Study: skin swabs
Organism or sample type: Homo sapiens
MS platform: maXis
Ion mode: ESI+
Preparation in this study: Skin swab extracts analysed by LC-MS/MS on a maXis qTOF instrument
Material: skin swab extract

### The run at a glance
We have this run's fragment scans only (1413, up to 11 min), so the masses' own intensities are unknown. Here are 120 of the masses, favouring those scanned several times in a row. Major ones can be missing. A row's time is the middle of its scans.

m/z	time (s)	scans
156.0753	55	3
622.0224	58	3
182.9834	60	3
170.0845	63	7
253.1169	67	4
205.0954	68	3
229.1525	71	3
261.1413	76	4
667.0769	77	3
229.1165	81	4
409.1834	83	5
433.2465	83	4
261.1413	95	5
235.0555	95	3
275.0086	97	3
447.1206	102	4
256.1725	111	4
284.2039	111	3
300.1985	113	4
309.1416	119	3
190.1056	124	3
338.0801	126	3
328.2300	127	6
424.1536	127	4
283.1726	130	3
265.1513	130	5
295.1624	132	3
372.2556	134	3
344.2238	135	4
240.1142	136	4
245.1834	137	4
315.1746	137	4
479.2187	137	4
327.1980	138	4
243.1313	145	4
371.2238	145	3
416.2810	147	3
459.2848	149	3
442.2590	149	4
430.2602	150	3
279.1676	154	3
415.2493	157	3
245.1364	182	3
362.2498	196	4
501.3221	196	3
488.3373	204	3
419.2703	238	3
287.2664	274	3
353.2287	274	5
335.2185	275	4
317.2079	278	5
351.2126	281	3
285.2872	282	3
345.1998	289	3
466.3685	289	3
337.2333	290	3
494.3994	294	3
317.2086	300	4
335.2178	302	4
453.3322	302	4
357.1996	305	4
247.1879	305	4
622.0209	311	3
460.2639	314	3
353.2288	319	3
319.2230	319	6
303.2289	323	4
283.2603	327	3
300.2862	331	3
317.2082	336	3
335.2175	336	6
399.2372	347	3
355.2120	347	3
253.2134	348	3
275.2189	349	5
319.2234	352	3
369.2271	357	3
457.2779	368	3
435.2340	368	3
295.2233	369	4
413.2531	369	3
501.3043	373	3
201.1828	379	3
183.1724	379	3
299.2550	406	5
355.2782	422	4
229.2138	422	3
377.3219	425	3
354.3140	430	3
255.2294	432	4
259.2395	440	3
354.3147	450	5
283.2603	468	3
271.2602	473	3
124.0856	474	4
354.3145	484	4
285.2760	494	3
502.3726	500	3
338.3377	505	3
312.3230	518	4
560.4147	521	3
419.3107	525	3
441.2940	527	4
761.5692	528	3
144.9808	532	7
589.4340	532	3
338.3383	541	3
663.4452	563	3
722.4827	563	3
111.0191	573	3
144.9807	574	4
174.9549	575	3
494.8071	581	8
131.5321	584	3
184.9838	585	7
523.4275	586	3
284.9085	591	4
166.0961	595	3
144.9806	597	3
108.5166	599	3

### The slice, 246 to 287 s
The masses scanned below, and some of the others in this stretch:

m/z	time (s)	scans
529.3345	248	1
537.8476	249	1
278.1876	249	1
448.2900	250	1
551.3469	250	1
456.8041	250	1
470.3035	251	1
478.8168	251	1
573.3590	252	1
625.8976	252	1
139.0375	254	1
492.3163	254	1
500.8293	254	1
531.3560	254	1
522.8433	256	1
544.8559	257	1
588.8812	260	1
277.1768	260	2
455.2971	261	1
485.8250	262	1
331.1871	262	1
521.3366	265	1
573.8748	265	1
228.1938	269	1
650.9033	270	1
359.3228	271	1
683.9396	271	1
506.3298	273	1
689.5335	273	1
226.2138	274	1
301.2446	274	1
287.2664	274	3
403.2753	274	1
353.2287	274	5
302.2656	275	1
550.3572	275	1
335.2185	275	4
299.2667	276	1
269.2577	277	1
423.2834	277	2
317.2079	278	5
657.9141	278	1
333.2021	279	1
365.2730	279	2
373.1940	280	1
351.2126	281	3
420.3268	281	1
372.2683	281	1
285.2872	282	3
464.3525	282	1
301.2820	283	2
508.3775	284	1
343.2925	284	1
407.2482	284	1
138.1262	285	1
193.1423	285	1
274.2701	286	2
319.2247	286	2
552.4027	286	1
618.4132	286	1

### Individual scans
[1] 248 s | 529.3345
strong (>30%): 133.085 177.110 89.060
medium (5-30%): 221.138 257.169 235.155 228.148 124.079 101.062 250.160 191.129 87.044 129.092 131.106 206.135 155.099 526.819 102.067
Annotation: Fragments with one fitting formula: 89.060 C4H9O2+, 87.044 C4H7O2+. Commonly read as 89.060 (polyethylene glycol unit), though other structures fit.

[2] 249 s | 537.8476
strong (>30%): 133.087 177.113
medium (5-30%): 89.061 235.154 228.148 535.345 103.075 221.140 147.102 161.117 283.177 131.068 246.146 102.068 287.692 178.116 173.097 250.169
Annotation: Fragments with one fitting formula: 89.061 C4H9O2+. Commonly read as 89.061 (polyethylene glycol unit), though other structures fit.

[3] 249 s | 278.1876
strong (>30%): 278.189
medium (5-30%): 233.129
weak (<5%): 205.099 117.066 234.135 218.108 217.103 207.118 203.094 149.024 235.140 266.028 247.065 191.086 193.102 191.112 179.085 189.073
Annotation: Ion formula C20H24N+; adduct and structure open. A better scan would help confirm this.

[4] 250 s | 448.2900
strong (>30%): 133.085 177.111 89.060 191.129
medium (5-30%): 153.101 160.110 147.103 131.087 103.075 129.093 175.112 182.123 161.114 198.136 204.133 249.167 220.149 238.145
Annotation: Best ion formula, uncertain: C22H42NO8+.
Peaks: 89.060 = C4H9O2+; 103.075 = C5H11O2+; 131.087 = C10H11+; 133.085 = C6H13O3+; 147.103 = C7H15O3+; 160.110 = C11H14N+; 175.112 = C12H15O+; 177.111 = C8H17O4+; 238.145 = C13H20NO3+; 249.167 = C12H25O5+

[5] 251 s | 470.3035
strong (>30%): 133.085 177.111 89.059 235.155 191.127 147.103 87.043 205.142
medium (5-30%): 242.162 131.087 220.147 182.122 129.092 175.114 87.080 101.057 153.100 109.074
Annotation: Fragments with one fitting formula: 89.059 C4H9O2+, 87.043 C4H7O2+. Commonly read as 89.059 (polyethylene glycol unit), though other structures fit.

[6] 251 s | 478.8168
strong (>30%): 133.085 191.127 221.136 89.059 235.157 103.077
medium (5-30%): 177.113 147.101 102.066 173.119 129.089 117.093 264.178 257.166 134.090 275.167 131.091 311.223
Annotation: Fragments with one fitting formula: 117.093 C6H13O2+, 89.059 C4H9O2+. Commonly read as 89.059 (polyethylene glycol unit), though other structures fit.

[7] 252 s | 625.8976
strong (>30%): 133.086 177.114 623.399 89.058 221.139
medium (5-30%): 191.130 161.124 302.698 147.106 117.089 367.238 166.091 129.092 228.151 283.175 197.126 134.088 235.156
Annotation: Fragments with one fitting formula: 89.058 C4H9O2+. Commonly read as 89.058 (polyethylene glycol unit), though other structures fit.

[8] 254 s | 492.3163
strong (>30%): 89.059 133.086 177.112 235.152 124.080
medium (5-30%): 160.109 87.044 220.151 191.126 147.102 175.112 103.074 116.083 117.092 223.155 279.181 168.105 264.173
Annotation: Best ion formula, uncertain: C24H46NO9+.
Peaks: 87.044 = C4H7O2+; 89.059 = C4H9O2+; 103.074 = C5H11O2+; 117.092 = C6H13O2+; 133.086 = C6H13O3+; 147.102 = C7H15O3+; 175.112 = C12H15O+; 177.112 = C8H17O4+; 191.126 = C9H19O4+; 223.155 = C10H23O5+; 235.152 = C11H23O5+; 264.173 = C19H22N+; 279.181 = C13H27O6+

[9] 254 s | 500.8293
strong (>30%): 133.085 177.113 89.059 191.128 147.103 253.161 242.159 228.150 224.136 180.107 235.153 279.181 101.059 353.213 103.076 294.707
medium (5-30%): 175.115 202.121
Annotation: Fragments with one fitting formula: 89.059 C4H9O2+. Commonly read as 89.059 (polyethylene glycol unit), though other structures fit.

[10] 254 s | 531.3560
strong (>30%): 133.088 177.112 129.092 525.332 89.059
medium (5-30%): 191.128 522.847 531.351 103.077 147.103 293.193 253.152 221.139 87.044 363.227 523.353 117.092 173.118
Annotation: Fragments with one fitting formula: 89.059 C4H9O2+, 87.044 C4H7O2+. Commonly read as 89.059 (polyethylene glycol unit), though other structures fit.

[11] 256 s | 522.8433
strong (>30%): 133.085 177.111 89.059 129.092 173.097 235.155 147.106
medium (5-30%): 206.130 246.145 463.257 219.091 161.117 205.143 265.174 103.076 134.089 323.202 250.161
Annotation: Fragments with one fitting formula: 89.059 C4H9O2+. Commonly read as 89.059 (polyethylene glycol unit), though other structures fit.

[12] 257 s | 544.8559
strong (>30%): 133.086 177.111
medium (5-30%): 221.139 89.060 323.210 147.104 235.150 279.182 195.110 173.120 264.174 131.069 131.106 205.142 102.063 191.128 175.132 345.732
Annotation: Fragments with one fitting formula: 89.060 C4H9O2+. Commonly read as 89.060 (polyethylene glycol unit), though other structures fit.

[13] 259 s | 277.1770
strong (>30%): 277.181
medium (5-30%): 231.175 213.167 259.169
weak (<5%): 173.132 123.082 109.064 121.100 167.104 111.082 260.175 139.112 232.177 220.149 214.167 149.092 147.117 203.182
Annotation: Best ion formula, uncertain: C17H25O3+. A better scan would help confirm this.
Peaks: 109.064 = C7H9O+; 111.082 = C7H11O+; 121.100 = C9H13+; 123.082 = C8H11O+; 139.112 = C9H15O+; 147.117 = C11H15+; 173.132 = C13H17+; 231.175 = C16H23O+ loss of CH2O2; 259.169 = C17H23O2+ loss of H2O; 277.181 = C17H25O3+ precursor

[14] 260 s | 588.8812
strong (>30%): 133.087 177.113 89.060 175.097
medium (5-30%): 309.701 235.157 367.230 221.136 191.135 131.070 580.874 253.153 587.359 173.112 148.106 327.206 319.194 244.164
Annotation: Fragments with one fitting formula: 89.060 C4H9O2+. Commonly read as 89.060 (polyethylene glycol unit), though other structures fit.

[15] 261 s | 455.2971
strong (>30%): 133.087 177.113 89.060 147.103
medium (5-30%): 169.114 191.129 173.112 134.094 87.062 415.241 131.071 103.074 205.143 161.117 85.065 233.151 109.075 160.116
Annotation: Fragments with one fitting formula: 89.060 C4H9O2+. Commonly read as 89.060 (polyethylene glycol unit), though other structures fit.

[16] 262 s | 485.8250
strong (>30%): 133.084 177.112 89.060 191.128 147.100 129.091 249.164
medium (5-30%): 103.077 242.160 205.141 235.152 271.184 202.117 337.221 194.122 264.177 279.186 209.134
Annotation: Fragments with one fitting formula: 103.077 C5H11O2+, 89.060 C4H9O2+. Commonly read as 89.060 (polyethylene glycol unit), though other structures fit.

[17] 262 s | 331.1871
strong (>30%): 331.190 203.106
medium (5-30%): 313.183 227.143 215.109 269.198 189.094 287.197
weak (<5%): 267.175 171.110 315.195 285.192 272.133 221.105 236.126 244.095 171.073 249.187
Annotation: Ion C20H27O4+, likely [M+H]+ of C20H26O4; structure open. A better scan would help confirm this.
Peaks: 203.106 = C13H15O2+; 227.143 = C16H19O+; 249.187 = C16H25O2+ loss of C4H2O2; 267.175 = C19H23O+ loss of CH2O2 + H2O; 287.197 = C19H27O2+ loss of CO2; 313.183 = C20H25O3+ loss of H2O

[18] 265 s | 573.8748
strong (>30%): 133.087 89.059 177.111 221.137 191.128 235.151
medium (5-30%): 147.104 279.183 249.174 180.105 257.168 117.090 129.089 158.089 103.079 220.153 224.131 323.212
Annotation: Fragments with one fitting formula: 89.059 C4H9O2+. Commonly read as 89.059 (polyethylene glycol unit), though other structures fit.

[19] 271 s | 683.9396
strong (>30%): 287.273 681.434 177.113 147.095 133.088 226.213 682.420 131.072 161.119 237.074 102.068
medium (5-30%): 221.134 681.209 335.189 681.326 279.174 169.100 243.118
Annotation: Not annotated.

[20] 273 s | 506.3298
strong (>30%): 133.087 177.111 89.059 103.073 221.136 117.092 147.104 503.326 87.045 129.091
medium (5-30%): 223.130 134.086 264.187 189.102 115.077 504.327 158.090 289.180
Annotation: Fragments with one fitting formula: 89.059 C4H9O2+, 87.045 C4H7O2+. Commonly read as 89.059 (polyethylene glycol unit), though other structures fit.

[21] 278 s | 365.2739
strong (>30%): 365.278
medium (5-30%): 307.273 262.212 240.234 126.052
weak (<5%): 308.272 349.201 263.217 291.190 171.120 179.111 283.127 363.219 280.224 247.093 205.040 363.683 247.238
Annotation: [M+Na]+ of C19H38N2O3; a weak lead is Lauramidopropyl betaine, CCCCCCCCCCCC(=O)NCCC[N+](C)(C)CC(=O)[O-] or something close to it.
Peaks: 126.052 = C4H9NNaO2+; 240.234 = C15H30NO+; 262.212 = C15H29NNaO+; 291.190 = C16H28NaO3+ loss of C3H10N2; 365.278 = C19H38N2NaO3+ precursor

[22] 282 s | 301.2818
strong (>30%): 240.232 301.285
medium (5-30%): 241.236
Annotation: [M+H]+ of C17H36N2O2; a weak lead is lauramidopropyl dimethylamine oxide, CCCCCCCCCCCC(=O)NCCC[N+](C)(C)[O-] or something close to it. Likely class: Fatty Acyls. A better scan would help confirm this.
Peaks: 240.232 = C15H30NO+ loss of C2H7NO; 301.285 = C17H37N2O2+ precursor

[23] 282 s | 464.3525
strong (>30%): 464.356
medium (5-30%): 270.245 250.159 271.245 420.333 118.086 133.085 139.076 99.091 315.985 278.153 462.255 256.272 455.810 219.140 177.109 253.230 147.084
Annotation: Fragments with one fitting formula: 118.086 C5H12NO2+, 99.091 C5H11N2+.

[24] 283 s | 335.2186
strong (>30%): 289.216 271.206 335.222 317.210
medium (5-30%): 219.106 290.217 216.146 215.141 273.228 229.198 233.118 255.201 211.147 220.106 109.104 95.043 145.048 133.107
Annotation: Ion C20H31O4+, likely [M+H]+ of C20H30O4; structure open.
Peaks: 145.048 = C6H9O4+; 215.141 = C15H19O+; 233.118 = C14H17O3+; 271.206 = C19H27O+ loss of CH2O2 + H2O; 289.216 = C19H29O2+ loss of CH2O2; 317.210 = C20H29O3+ loss of H2O; 335.222 = C20H31O4+ precursor

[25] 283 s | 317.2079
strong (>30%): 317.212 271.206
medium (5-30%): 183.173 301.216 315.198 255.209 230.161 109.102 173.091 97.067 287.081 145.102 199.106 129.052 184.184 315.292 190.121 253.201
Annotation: Ion formula C20H29O3+; adduct and structure open. A better scan would help confirm this.

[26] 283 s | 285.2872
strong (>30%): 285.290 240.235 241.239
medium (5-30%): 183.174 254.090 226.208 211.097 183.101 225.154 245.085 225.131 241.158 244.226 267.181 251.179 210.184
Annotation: Best ion formula, uncertain: C17H37N2O+. A better scan would help confirm this.

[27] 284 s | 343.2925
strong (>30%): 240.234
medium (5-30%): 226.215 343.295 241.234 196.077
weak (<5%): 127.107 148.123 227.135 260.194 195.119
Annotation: Appears at about the same time as scan 21, and the two masses fit one molecule, C19H38N2O3, as [M+Na]+ there and [M+H]+ here. The ion is then C19H39N2O3+.
Peaks: 226.215 = C14H28NO+; 240.234 = C15H30NO+; 343.295 = C19H39N2O3+ precursor

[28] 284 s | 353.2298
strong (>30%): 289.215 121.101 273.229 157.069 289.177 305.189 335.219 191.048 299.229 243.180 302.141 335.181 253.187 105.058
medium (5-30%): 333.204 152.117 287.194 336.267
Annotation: Best ion formula, uncertain: C20H33O5+. A better scan would help confirm this.

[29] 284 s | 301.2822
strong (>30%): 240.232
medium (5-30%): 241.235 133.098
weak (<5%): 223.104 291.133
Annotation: [M+H]+ of C17H36N2O2; a weak lead is lauramidopropyl dimethylamine oxide, CCCCCCCCCCCC(=O)NCCC[N+](C)(C)[O-] or something close to it. Likely class: Fatty Acyls. A better scan would help confirm this.
Peaks: 133.098 = C5H13N2O2+; 240.232 = C15H30NO+ loss of C2H7NO

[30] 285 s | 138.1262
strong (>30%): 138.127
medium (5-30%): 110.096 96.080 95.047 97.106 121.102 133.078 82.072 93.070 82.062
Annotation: Ion C9H16N+, likely [M+H]+ of C9H15N; structure open.
Peaks: 93.070 = C7H9+ loss of C2H7N; 96.080 = C6H10N+ loss of C3H6; 110.096 = C7H12N+ loss of C2H4; 121.102 = C9H13+ loss of NH3; 138.127 = C9H16N+ precursor
Chance of each structure for C9H15N [M+H]+: Triallylamine, C=CCN(CC=C)CC=C 0.49; not listed 0.51

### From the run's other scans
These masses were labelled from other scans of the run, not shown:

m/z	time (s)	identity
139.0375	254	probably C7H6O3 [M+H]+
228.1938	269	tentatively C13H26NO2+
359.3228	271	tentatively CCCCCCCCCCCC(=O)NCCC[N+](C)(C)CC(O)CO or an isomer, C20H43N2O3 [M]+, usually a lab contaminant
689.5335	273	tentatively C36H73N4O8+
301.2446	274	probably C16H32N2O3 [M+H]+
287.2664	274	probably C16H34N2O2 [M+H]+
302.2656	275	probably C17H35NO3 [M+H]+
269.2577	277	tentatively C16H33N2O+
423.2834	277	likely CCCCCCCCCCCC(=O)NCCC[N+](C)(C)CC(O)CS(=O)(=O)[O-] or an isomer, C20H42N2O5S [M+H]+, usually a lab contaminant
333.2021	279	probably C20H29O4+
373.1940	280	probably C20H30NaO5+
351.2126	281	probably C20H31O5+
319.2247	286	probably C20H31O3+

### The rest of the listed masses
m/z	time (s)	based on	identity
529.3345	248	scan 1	not assigned
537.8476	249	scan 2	not assigned
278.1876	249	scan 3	probably C20H24N+
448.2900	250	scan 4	tentatively C22H42NO8+
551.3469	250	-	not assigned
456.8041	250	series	probably a PEG-type polymer or detergent, one of a series with steps of C2H4O
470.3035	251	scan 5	not assigned
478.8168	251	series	probably a PEG-type polymer or detergent, one of a series with steps of C2H4O
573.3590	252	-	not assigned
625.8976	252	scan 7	not assigned
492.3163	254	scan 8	tentatively C24H46NO9+
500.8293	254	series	probably a PEG-type polymer or detergent, one of a series with steps of C2H4O
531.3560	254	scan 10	not assigned
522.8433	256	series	probably a PEG-type polymer or detergent, one of a series with steps of C2H4O
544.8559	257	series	probably a PEG-type polymer or detergent, one of a series with steps of C2H4O
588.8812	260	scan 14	not assigned
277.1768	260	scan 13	tentatively C17H25O3+
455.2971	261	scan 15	not assigned
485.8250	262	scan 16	not assigned
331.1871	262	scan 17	probably C20H26O4 [M+H]+
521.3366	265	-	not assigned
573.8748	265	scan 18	not assigned
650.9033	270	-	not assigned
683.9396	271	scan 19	not assigned
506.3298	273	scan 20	not assigned
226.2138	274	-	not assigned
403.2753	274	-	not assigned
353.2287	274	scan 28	tentatively C20H33O5+
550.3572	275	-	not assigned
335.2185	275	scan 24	probably C20H30O4 [M+H]+
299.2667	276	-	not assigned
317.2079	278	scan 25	probably C20H29O3+
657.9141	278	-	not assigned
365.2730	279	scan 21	tentatively Lauramidopropyl betaine or an isomer, C19H38N2O3 [M+Na]+, usually a lab contaminant
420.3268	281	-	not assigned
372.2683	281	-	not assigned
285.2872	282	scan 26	tentatively C17H37N2O+
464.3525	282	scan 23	not assigned
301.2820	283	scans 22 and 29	tentatively lauramidopropyl dimethylamine oxide or an isomer, C17H36N2O2 [M+H]+, usually a lab contaminant
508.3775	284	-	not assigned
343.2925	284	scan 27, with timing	probably [M+H]+ of the molecule that gives 365.2730 (tentatively Lauramidopropyl betaine or an isomer), usually a lab contaminant
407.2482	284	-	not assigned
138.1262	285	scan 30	probably C9H15N [M+H]+
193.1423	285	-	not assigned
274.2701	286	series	probably a PEG-type polymer or detergent, one of a series with steps of C2H4O
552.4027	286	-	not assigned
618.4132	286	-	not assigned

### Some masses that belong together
- At 279 s, 2 masses probably come from one molecule, tentatively Lauramidopropyl betaine or an isomer (C19H38N2O3), usually a lab contaminant: 365.2730 [M+Na]+ and 343.2925 [M+H]+.